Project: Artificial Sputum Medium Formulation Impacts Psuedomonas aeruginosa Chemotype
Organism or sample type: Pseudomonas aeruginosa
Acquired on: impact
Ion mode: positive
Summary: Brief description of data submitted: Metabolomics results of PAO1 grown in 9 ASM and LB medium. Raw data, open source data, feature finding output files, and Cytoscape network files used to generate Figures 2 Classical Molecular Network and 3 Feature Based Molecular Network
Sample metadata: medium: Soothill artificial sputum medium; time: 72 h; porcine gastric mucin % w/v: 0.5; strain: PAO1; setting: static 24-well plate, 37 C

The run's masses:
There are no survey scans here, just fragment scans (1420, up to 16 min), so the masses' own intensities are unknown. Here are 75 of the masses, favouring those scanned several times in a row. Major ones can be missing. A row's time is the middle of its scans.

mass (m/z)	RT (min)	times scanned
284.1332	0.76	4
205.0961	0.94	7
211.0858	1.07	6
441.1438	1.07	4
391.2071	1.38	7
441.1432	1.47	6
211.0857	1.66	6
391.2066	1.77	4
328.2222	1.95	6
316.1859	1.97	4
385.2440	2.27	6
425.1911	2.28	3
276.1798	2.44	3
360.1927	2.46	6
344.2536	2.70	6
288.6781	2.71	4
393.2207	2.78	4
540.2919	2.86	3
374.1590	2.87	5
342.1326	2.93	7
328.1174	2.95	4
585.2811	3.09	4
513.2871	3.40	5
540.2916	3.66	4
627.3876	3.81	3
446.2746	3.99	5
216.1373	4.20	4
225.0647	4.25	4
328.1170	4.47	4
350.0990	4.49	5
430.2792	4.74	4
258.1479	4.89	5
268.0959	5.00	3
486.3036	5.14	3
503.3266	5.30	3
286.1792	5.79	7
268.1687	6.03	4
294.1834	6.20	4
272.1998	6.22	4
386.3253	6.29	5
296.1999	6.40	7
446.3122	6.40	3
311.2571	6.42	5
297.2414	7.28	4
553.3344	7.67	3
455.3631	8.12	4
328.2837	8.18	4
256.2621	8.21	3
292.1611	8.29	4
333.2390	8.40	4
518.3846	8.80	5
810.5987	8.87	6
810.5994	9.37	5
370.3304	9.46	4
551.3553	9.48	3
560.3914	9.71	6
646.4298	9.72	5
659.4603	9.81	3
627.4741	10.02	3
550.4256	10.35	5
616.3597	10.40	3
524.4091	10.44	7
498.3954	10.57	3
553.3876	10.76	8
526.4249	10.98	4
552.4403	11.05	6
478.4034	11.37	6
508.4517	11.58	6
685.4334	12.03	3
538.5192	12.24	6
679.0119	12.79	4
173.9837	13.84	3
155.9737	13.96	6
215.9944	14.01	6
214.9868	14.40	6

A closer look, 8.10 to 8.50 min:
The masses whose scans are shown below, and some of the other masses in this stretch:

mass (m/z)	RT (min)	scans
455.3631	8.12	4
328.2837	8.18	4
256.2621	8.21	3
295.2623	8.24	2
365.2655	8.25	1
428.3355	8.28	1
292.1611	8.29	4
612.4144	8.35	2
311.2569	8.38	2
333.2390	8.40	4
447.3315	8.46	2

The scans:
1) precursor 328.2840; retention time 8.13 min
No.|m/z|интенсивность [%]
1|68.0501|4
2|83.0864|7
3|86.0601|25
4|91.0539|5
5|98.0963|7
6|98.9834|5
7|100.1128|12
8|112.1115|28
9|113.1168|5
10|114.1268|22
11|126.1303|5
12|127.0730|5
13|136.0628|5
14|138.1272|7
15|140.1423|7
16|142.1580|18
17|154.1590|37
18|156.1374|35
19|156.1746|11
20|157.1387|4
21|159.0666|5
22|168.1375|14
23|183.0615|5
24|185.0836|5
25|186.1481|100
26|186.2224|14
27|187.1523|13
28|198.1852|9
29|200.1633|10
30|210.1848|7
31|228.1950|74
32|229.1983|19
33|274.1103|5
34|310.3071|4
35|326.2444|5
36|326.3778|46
Ion formula C19H38NO3+; adduct and structure open.
Peak formulas, by exact mass: 68.0501: C4H6N+; 83.0864: C6H11+; 86.0601: C4H8NO+; 91.0539: C7H7+; 98.0963: C6H12N+; 100.1128: C6H14N+; 112.1115: C7H14N+; 114.1268: C7H16N+; 138.1272: C9H16N+; 140.1423: C9H18N+; 142.1580: C9H20N+; 154.1590: C10H20N+; 156.1374: C9H18NO+; 156.1746: C10H22N+; 168.1375: C10H18NO+; 186.1481: C10H20NO2+; 186.2224: C12H28N+; 198.1852: C12H24NO+; 200.1633: C11H22NO2+; 210.1848: C13H24NO+; 228.1950: C13H26NO2+

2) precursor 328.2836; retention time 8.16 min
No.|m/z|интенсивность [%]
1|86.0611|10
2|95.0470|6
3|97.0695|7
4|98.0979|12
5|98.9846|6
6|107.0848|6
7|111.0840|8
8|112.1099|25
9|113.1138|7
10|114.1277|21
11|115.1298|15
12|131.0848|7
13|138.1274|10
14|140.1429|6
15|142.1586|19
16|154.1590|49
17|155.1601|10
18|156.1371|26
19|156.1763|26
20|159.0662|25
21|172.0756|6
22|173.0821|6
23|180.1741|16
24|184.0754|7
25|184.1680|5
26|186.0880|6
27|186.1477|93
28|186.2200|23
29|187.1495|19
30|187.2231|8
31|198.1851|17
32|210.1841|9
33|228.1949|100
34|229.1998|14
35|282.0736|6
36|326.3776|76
Ion formula C19H38NO3+; adduct and structure open.
Peak formulas, by exact mass: 107.0848: C8H11+; 114.1277: C7H16N+; 131.0848: C10H11+; 138.1274: C9H16N+; 140.1429: C9H18N+; 142.1586: C9H20N+; 154.1590: C10H20N+; 156.1371: C9H18NO+; 180.1741: C12H22N+; 184.1680: C11H22NO+; 186.1477: C10H20NO2+; 186.2200: C12H28N+; 198.1851: C12H24NO+; 210.1841: C13H24NO+; 228.1949: C13H26NO2+

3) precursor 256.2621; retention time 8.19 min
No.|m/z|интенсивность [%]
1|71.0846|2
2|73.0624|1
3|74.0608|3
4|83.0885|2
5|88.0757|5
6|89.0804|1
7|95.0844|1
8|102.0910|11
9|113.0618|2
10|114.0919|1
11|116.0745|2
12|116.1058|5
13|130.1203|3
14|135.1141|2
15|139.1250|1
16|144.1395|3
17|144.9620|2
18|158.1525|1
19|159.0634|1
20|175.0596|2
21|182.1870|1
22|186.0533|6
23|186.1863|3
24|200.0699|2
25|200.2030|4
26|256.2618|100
Ion formula C16H34NO+; adduct and structure open. This scan alone may not settle the call.

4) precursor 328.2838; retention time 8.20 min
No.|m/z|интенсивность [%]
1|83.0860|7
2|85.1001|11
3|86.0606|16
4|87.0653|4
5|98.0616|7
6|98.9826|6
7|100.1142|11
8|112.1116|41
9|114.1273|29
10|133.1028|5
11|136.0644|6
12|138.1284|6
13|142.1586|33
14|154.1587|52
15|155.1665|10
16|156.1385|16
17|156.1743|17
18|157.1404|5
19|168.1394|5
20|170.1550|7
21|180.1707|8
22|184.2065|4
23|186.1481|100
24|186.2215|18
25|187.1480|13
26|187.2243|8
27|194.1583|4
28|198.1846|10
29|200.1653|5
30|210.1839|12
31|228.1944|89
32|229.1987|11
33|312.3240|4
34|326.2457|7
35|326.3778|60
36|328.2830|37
Ion formula C19H38NO3+; adduct and structure open.
Peak formulas, by exact mass: 83.0860: C6H11+; 85.1001: C6H13+; 86.0606: C4H8NO+; 112.1116: C7H14N+; 114.1273: C7H16N+; 138.1284: C9H16N+; 142.1586: C9H20N+; 154.1587: C10H20N+; 156.1385: C9H18NO+; 156.1743: C10H22N+; 184.2065: C12H26N+; 186.1481: C10H20NO2+; 186.2215: C12H28N+; 198.1846: C12H24NO+; 200.1653: C11H22NO2+; 210.1839: C13H24NO+; 228.1944: C13H26NO2+; 328.2830: C19H38NO3+ precursor

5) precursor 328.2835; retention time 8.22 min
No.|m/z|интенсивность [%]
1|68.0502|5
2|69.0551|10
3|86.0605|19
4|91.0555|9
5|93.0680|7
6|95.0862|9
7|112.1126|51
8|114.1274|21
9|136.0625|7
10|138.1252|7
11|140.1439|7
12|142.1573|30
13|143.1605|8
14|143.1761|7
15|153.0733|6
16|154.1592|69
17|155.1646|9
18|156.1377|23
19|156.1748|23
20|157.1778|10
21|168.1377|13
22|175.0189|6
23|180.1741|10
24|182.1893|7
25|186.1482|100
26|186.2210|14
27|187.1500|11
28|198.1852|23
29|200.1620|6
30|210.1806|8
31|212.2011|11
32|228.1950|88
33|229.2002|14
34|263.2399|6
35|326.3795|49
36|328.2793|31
Ion formula C19H38NO3+; adduct and structure open.
Peak formulas, by exact mass: 68.0502: C4H6N+; 86.0605: C4H8NO+; 95.0862: C7H11+; 112.1126: C7H14N+; 114.1274: C7H16N+; 140.1439: C9H18N+; 154.1592: C10H20N+; 156.1377: C9H18NO+; 156.1748: C10H22N+; 168.1377: C10H18NO+; 180.1741: C12H22N+; 182.1893: C12H24N+; 186.1482: C10H20NO2+; 186.2210: C12H28N+; 198.1852: C12H24NO+; 212.2011: C13H26NO+; 228.1950: C13H26NO2+

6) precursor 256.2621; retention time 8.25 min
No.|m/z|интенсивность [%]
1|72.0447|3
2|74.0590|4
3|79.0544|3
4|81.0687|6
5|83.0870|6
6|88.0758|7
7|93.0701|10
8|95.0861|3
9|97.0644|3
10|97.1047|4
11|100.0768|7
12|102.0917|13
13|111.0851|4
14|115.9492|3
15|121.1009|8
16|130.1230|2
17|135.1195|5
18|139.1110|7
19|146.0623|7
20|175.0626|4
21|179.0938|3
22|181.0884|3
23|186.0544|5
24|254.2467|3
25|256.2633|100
Ion C16H34NO+, likely [M+H]+ of C16H33NO; structure open. Class: Fatty Acyls.
Peak formulas, by exact mass: 72.0447: C3H6NO+; 74.0590: C3H8NO+; 79.0544: C6H7+; 81.0687: C6H9+; 88.0758: C4H10NO+; 93.0701: C7H9+; 95.0861: C7H11+; 97.0644: C6H9O+; 102.0917: C5H12NO+; 121.1009: C9H13+; 130.1230: C7H16NO+; 139.1110: C9H15O+; 256.2633: C16H34NO+ precursor

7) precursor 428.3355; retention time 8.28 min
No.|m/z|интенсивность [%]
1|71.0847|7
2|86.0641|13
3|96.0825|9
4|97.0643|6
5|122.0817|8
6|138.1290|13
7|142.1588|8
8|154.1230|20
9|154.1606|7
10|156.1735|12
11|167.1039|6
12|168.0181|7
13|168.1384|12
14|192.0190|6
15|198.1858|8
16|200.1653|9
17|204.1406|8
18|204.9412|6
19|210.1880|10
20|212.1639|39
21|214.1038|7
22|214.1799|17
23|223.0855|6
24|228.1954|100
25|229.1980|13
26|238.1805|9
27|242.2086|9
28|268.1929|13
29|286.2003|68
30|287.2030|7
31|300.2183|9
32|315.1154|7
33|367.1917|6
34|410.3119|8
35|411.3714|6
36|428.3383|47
Best ion formula, uncertain: C24H46NO5+.
Peak formulas, by exact mass: 71.0847: C5H11+; 97.0643: C6H9O+; 122.0817: C4H12NO3+; 142.1588: C9H20N+; 154.1230: C9H16NO+; 156.1735: C10H22N+; 168.1384: C10H18NO+; 198.1858: C12H24NO+; 200.1653: C11H22NO2+; 212.1639: C12H22NO2+; 214.1799: C12H24NO2+; 228.1954: C13H26NO2+; 238.1805: C14H24NO2+; 286.2003: C15H28NO4+; 300.2183: C16H30NO4+; 428.3383: C24H46NO5+ precursor

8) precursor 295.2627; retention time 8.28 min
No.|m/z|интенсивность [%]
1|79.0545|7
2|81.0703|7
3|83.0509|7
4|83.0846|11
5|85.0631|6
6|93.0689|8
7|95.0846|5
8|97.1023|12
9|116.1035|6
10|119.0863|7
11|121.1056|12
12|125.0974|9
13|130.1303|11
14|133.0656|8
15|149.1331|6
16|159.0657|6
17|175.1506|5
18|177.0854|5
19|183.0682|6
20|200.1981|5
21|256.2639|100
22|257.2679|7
Ion formula C19H35O2+; adduct and structure open. This scan alone may not settle the call. Much of the strong signal is not assigned to this ion.

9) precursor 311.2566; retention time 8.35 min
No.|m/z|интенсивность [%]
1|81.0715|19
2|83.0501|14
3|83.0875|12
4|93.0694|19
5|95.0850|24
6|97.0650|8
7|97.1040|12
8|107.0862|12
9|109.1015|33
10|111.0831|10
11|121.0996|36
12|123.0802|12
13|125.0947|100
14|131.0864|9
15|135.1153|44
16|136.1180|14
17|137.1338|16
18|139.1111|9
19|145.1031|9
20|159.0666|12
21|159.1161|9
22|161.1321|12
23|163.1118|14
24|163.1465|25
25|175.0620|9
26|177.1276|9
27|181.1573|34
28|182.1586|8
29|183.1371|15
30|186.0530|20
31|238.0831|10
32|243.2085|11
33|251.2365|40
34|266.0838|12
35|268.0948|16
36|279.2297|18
Ion formula C19H35O3+; adduct and structure open. Class: Fatty Acyls.
Peak formulas, by exact mass: 93.0694: C7H9+; 95.0850: C7H11+; 97.0650: C6H9O+; 107.0862: C8H11+; 109.1015: C8H13+; 121.0996: C9H13+; 123.0802: C8H11O+; 125.0947: C8H13O+; 135.1153: C10H15+; 139.1111: C9H15O+; 159.1161: C12H15+; 161.1321: C12H17+; 163.1118: C11H15O+; 163.1465: C12H19+; 181.1573: C12H21O+; 183.1371: C11H19O2+; 243.2085: C18H27+; 251.2365: C17H31O+ loss of C2H4O2; 279.2297: C18H31O2+ loss of CH4O

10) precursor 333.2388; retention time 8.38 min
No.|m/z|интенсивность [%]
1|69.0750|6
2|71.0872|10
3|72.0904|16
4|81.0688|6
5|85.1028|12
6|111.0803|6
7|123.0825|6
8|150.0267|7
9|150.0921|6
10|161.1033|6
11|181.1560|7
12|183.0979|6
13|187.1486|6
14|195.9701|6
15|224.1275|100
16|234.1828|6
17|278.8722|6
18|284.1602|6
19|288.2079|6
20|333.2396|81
Ion formula C19H34NaO3+; adduct and structure open. This ion alone may not settle the call. Much of the strong signal is not assigned to this ion.

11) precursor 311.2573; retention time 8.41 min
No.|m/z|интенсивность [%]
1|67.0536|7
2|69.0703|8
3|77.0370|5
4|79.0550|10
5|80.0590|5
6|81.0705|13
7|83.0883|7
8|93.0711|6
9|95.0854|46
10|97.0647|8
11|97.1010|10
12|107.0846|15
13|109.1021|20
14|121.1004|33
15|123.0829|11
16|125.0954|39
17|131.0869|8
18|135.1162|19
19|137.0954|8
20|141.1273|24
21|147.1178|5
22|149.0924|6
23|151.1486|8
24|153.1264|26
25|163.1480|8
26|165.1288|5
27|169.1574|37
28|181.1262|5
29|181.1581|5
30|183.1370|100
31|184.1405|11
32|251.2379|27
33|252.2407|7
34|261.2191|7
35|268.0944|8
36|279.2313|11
Ion C19H35O3+, likely [M+H]+ of C19H34O3; structure open.
Peak formulas, by exact mass: 67.0536: C5H7+; 69.0703: C5H9+; 79.0550: C6H7+; 81.0705: C6H9+; 95.0854: C7H11+; 97.0647: C6H9O+; 97.1010: C7H13+; 107.0846: C8H11+; 121.1004: C9H13+; 125.0954: C8H13O+; 135.1162: C10H15+; 137.0954: C9H13O+; 141.1273: C9H17O+; 151.1486: C11H19+; 153.1264: C10H17O+; 163.1480: C12H19+; 169.1574: C11H21O+; 181.1581: C12H21O+; 183.1370: C11H19O2+; 251.2379: C17H31O+ loss of C2H4O2; 261.2191: C18H29O+; 279.2313: C18H31O2+ loss of CH4O

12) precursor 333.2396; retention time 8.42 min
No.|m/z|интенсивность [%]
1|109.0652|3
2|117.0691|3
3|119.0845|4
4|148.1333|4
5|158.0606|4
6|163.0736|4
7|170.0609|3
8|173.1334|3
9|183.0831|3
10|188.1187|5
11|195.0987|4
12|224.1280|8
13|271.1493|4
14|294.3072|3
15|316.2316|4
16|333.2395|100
Comes out with scan 11, and together they fit one molecule, C19H34O3, as [M+H]+ there and [M+Na]+ here. So this ion is probably C19H34NaO3+.

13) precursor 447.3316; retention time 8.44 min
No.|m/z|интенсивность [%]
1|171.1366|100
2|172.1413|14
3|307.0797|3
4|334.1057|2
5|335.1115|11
Tentatively Tetraethylene glycol di(2-ethylhexanoate), CCCCC(CC)C(=O)OCCOCCOCCOCCOC(=O)C(CC)CCCC (C24H46O7, [M+H]+). Class: Fatty Acyls.
Peak formulas, by exact mass: 171.1366: C10H19O2+
Ranked candidates for C24H46O7 [M+H]+: Tetraethylene glycol di(2-ethylhexanoate), CCCCC(CC)C(=O)OCCOCCOCCOCCOC(=O)C(CC)CCCC 0.52; 2-[2-[2-(2-octanoyloxyethoxy)ethoxy]ethoxy]ethyl octanoate, CCCCCCCC(=O)OCCOCCOCCOCCOC(=O)CCCCCCC 0.15; CCCCCCCCCCCCCCCCCC(=O)OC1OC(CO)C(O)C(O)C1O 0.05; none of these 0.28

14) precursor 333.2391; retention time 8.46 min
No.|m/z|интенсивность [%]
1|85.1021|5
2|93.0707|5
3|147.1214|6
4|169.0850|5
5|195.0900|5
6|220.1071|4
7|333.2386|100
Appears at about the same time as scan 11, and the two masses fit one molecule, C19H34O3, as [M+H]+ there and [M+Na]+ here. The ion is then C19H34NaO3+.
Peak formulas, by exact mass: 85.1021: C6H13+; 93.0707: C7H9+; 169.0850: C9H13O3+; 333.2386: C19H34NaO3+ precursor

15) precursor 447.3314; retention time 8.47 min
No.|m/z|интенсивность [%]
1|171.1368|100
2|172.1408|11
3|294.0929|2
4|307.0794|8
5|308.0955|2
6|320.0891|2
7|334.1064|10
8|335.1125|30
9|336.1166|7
Tentatively Tetraethylene glycol di(2-ethylhexanoate), CCCCC(CC)C(=O)OCCOCCOCCOCCOC(=O)C(CC)CCCC (C24H46O7, [M+H]+). Class: Fatty Acyls.
Peak formulas, by exact mass: 171.1368: C10H19O2+
Ranked candidates for C24H46O7 [M+H]+: Tetraethylene glycol di(2-ethylhexanoate), CCCCC(CC)C(=O)OCCOCCOCCOCCOC(=O)C(CC)CCCC 0.52; 2-[2-[2-(2-octanoyloxyethoxy)ethoxy]ethoxy]ethyl octanoate, CCCCCCCC(=O)OCCOCCOCCOCCOC(=O)CCCCCCC 0.15; CCCCCCCCCCCCCCCCCC(=O)OC1OC(CO)C(O)C(O)C1O 0.05; none of these 0.28

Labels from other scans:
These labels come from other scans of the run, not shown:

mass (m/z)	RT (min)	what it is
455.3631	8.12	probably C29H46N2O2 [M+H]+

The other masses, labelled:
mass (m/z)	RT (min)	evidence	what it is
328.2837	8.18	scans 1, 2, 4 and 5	C19H38NO3+
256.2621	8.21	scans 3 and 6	probably C16H33NO [M+H]+
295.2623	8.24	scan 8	probably C19H35O2+ (the spectrum may be mixed)
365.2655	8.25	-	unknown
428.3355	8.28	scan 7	tentatively C24H46NO5+
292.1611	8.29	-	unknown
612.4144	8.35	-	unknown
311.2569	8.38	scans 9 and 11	probably C19H34O3 [M+H]+
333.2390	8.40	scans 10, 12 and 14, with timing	probably [M+Na]+ of the molecule that gives 311.2569 (C19H34O3)
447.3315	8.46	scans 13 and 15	tentatively Tetraethylene glycol di(2-ethylhexanoate), C24H46O7 [M+H]+, usually a lab contaminant

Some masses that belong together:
- At 8.38 min, 2 masses probably come from one molecule, C19H34O3: 311.2569 [M+H]+ and 333.2390 [M+Na]+.